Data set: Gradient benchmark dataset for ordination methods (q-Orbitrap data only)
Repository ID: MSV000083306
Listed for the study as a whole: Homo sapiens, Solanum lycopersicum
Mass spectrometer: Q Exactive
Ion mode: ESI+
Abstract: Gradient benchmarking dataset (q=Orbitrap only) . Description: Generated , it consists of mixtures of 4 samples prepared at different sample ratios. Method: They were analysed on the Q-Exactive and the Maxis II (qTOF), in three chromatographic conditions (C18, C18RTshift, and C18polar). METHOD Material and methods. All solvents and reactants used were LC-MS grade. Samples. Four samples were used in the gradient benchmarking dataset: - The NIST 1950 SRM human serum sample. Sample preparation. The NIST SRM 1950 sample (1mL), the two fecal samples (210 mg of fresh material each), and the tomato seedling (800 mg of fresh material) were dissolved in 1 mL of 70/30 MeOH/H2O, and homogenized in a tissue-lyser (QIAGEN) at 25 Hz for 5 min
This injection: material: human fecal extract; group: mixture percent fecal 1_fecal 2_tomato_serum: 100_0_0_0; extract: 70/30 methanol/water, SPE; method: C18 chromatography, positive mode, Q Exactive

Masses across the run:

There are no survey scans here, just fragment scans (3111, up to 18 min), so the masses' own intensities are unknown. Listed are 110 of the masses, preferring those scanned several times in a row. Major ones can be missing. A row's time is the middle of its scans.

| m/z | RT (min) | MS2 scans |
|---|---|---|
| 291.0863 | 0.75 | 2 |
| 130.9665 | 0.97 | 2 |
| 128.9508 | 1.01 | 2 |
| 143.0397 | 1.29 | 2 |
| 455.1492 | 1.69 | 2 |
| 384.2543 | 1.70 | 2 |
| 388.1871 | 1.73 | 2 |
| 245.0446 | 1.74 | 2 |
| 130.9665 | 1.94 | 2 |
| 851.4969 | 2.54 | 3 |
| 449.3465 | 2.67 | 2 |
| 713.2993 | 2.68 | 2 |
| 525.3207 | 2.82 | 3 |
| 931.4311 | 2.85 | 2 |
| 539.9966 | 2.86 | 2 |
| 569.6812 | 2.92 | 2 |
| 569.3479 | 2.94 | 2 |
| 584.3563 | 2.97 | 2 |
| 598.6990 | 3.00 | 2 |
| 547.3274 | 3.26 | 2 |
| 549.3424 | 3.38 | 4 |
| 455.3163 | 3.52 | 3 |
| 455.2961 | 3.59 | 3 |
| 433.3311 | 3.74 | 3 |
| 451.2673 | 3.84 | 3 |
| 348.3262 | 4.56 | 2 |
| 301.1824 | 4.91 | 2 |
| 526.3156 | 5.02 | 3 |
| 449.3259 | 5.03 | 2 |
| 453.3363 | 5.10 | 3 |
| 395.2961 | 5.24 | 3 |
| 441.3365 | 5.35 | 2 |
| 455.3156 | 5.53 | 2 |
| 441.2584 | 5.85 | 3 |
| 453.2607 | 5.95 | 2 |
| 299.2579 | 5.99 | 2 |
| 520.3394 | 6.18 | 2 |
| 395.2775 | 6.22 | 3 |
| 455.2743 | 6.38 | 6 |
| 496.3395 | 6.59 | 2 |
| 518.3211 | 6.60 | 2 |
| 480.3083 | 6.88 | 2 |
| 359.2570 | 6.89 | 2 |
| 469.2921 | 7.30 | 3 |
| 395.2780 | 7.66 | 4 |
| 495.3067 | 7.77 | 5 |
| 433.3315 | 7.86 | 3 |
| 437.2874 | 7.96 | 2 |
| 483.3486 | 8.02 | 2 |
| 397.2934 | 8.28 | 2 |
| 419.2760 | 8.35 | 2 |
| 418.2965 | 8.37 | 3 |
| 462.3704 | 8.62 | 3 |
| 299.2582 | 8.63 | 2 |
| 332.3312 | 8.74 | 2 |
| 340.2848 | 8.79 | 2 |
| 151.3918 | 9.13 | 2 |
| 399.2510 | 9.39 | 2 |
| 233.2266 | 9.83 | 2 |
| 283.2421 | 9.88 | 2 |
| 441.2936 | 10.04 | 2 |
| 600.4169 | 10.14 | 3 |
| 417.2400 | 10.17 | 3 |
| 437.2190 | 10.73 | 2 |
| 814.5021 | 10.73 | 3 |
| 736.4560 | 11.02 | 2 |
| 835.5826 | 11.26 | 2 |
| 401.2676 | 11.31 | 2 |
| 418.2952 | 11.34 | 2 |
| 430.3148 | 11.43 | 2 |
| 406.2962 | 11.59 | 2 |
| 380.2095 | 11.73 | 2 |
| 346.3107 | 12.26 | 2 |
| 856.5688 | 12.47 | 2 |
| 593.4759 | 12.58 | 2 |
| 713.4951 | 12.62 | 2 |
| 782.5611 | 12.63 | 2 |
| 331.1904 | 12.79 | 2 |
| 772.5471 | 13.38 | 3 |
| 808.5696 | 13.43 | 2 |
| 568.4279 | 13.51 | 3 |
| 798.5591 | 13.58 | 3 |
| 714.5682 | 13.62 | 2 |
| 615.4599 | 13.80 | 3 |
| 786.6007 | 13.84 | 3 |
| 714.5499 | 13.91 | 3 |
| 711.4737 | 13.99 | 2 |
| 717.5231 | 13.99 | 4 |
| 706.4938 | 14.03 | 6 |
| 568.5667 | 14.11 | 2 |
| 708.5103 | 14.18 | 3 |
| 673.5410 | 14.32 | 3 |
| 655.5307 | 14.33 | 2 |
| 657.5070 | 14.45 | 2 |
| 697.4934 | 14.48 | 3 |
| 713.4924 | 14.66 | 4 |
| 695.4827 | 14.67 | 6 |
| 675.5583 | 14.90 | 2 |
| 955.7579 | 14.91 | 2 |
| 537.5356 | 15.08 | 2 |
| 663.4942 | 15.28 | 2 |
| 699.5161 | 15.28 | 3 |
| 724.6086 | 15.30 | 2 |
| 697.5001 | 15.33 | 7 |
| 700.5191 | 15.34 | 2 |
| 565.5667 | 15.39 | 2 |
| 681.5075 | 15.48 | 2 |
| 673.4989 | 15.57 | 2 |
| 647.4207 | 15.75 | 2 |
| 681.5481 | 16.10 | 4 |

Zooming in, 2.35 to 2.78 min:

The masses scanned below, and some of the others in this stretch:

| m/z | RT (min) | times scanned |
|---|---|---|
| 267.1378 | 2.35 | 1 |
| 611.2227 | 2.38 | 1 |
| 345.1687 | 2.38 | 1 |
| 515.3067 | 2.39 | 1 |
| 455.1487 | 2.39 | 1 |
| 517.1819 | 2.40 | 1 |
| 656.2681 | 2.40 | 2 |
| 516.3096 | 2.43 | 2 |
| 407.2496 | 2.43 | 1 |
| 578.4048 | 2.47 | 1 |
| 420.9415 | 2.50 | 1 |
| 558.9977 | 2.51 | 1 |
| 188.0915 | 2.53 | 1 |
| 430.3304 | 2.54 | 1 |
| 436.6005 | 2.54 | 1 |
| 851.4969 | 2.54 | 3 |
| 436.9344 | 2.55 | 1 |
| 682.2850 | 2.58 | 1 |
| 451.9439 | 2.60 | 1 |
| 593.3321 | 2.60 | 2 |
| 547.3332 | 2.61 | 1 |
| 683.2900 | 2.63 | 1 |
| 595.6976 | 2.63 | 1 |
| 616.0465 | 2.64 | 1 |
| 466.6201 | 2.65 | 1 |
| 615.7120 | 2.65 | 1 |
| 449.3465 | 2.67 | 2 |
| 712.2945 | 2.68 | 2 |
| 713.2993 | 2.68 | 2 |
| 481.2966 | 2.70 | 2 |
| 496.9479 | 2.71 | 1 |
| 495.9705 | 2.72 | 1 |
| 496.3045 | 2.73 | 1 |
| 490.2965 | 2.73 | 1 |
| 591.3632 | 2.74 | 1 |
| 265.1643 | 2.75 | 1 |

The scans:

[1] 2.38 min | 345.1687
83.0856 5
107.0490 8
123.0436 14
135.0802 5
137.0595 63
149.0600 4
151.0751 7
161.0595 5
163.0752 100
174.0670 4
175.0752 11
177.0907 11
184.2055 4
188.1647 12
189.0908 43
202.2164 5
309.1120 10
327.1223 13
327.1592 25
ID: The ion is C20H25O5+. Estimated probability 1.00.
Chance of each structure for C20H26O6 [M+H-H2O]+:
Secoisolariciresinol, COc1cc(CC(CO)C(CO)Cc2ccc(O)c(OC)c2)ccc1O (0.20)
other (0.80)

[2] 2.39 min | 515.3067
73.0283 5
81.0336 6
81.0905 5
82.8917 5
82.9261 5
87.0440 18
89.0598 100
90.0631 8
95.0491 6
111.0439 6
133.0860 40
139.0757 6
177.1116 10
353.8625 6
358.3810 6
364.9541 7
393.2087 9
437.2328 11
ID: Tentative composition C23H47O12+. Estimated probability 0.55.

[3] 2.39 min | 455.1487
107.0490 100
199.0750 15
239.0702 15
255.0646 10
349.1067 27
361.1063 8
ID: [M+H]+ of C28H22O6. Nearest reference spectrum epsilon-viniferin, Oc1ccc(C=Cc2cc(O)cc3c2C(c2cc(O)cc(O)c2)C(c2ccc(O)cc2)O3)cc1; the fit is partial, so an isomer is as likely. Ambiguous: Pallidol (Oc1ccc(C2c3c(O)cc(O)cc3C3C(c4ccc(O)cc4)c4c(O)cc(O)cc4C23)cc1) fits too.

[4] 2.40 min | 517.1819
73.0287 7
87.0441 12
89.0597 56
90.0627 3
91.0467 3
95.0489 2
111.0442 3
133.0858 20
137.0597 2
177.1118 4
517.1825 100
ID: By mass alone: 111.0442 C6H7O2+, 89.0597 C4H9O2+, 87.0441 C4H7O2+, 73.0287 C3H5O2+. Tentative formulas, best first: C28H30NaO8+, score 0.11. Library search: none.

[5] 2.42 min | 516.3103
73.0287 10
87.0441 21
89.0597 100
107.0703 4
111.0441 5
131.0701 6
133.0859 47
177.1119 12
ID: By mass alone: 131.0701 C6H11O3+, 89.0597 C4H9O2+, 87.0441 C4H7O2+, 73.0287 C3H5O2+. Tentative formulas, best first: C25H46N3O6S+, score 0.14. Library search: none.

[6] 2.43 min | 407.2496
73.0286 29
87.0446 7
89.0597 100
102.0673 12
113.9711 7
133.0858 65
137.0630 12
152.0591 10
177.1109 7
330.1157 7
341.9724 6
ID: By mass alone: 89.0597 C4H9O2+, 87.0446 C4H7O2+, 73.0286 C3H5O2+. No confident formula. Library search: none.

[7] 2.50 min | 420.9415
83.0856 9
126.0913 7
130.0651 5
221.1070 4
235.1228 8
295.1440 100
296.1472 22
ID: By mass alone: 130.0651 C9H8N+, 126.0913 C7H12NO+, 83.0856 C6H11+. No confident formula. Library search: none.

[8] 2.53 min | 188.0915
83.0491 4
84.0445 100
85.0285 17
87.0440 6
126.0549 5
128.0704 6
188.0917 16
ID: The ion is C8H14NO4+. Estimated probability 1.00.

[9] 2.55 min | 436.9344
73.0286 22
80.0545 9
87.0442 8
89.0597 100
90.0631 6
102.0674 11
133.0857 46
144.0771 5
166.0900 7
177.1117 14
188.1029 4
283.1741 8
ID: By mass alone: 89.0597 C4H9O2+, 87.0442 C4H7O2+, 73.0286 C3H5O2+. No confident formula. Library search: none.

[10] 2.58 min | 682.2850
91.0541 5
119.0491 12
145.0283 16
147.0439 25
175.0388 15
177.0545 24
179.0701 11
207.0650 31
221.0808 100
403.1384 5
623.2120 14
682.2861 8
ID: Losses from the precursor: C3H9N to 623.2120. Tentative formulas, best first: C36H44NO12+, score 0.30. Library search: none.

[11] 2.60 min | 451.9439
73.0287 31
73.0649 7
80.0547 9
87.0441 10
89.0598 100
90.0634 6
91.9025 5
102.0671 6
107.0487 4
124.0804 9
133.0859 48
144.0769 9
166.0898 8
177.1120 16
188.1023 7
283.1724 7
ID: By mass alone: 144.0769 C5H10N3O2+, 89.0598 C4H9O2+, 87.0441 C4H7O2+, 73.0649 C4H9O+, 73.0287 C3H5O2+. No confident formula. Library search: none.

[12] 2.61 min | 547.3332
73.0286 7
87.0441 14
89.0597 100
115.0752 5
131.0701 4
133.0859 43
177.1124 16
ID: [M+H]+ of C24H50O13; probably dodecaethylene glycol, OCCOCCOCCOCCOCCOCCOCCOCCOCCOCCOCCOCCO or a near isomer. Estimated probability 0.80. Class: Organooxygen compounds.
Chance of each structure for C24H50O13 [M+H]+:
dodecaethylene glycol, OCCOCCOCCOCCOCCOCCOCCOCCOCCOCCOCCOCCO (0.41)
other (0.59)

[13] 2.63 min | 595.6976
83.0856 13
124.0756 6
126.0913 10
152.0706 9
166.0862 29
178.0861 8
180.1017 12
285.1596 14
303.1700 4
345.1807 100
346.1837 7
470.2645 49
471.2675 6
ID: By mass alone: 152.0706 C8H10NO2+, 126.0913 C7H12NO+, 124.0756 C7H10NO+, 83.0856 C6H11+. No confident formula. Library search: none.

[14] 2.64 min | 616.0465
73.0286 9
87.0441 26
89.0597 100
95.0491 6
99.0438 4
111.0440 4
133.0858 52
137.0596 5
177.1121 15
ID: By mass alone: 95.0491 C6H7O+, 89.0597 C4H9O2+, 87.0441 C4H7O2+, 73.0286 C3H5O2+. No confident formula. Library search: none.

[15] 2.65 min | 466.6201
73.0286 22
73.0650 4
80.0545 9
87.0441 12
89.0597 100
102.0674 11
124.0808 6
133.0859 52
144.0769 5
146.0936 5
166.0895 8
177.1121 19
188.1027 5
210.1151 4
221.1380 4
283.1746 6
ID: By mass alone: 89.0597 C4H9O2+, 87.0441 C4H7O2+, 73.0286 C3H5O2+. No confident formula. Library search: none.

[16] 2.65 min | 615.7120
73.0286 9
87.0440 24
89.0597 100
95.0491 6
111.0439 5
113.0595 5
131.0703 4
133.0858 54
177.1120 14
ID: By mass alone: 111.0439 C6H7O2+, 95.0491 C6H7O+, 89.0597 C4H9O2+, 87.0440 C4H7O2+, 73.0286 C3H5O2+. No confident formula. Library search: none.

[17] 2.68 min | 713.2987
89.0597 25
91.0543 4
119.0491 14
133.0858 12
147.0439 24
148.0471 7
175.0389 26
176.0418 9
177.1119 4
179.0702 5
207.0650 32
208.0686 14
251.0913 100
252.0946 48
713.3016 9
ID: By mass alone: 89.0597 C4H9O2+. No confident formula. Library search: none.

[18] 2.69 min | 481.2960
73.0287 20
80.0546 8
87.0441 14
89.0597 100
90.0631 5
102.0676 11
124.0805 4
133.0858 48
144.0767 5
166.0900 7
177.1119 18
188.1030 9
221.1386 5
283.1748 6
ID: By mass alone: 144.0767 C5H10N3O2+, 89.0597 C4H9O2+, 87.0441 C4H7O2+, 73.0287 C3H5O2+. No confident formula. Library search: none.

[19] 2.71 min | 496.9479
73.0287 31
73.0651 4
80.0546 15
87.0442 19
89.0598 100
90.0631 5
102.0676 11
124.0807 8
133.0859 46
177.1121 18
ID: By mass alone: 89.0598 C4H9O2+, 87.0442 C4H7O2+, 73.0287 C3H5O2+. No confident formula. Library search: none.

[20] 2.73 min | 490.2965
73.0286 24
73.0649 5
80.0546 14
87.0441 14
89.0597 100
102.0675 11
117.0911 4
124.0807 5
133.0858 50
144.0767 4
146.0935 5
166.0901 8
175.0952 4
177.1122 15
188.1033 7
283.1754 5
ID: By mass alone: 89.0597 C4H9O2+, 87.0441 C4H7O2+, 73.0286 C3H5O2+. No confident formula. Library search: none.

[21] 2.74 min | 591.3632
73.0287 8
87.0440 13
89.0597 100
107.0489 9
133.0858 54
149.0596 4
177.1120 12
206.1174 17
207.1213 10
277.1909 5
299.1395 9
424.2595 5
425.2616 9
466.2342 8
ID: By mass alone: 107.0489 C7H7O+, 89.0597 C4H9O2+, 87.0440 C4H7O2+, 73.0287 C3H5O2+. No confident formula. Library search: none.

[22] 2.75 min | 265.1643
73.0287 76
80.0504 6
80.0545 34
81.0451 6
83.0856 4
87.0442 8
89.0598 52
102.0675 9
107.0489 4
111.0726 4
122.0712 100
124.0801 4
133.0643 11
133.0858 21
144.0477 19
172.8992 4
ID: Tentative composition C12H25O6+. Estimated probability 0.70.

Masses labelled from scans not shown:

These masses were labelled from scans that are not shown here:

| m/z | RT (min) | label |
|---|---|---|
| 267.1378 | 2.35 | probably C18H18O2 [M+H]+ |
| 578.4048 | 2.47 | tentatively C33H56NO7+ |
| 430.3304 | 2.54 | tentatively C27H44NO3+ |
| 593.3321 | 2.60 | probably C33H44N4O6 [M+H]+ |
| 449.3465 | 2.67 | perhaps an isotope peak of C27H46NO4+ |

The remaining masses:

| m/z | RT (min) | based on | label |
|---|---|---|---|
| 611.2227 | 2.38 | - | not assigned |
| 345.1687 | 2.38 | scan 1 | C20H25O5+ |
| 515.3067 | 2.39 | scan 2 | tentatively C23H47O12+ |
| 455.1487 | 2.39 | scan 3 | tentatively epsilon-viniferin or an isomer, C28H22O6 [M+H]+ |
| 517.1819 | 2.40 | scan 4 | not assigned |
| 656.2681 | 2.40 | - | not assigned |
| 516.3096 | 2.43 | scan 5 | not assigned |
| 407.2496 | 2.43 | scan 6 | not assigned |
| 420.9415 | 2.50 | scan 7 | not assigned |
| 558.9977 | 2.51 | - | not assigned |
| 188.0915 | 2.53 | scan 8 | C8H14NO4+ |
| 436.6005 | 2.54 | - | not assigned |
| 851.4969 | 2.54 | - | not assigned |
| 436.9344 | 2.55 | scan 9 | not assigned |
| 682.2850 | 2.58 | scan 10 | not assigned |
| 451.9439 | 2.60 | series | likely an ethoxylated polymer, one of a series with steps of C2H4O |
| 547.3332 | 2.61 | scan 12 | likely dodecaethylene glycol or an isomer, C24H50O13 [M+H]+, usually a lab contaminant |
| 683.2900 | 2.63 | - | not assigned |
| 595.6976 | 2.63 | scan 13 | not assigned |
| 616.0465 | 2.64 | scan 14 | not assigned |
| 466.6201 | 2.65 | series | likely an ethoxylated polymer, one of a series with steps of C2H4O |
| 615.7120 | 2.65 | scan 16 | not assigned |
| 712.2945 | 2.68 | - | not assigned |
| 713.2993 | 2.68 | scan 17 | not assigned |
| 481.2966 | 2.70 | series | likely an ethoxylated polymer, one of a series with steps of C2H4O |
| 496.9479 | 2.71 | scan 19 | not assigned |
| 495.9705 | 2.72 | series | likely an ethoxylated polymer, one of a series with steps of C2H4O |
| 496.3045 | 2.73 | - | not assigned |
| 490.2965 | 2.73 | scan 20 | not assigned |
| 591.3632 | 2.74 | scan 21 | not assigned |
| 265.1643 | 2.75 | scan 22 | tentatively C12H25O6+ |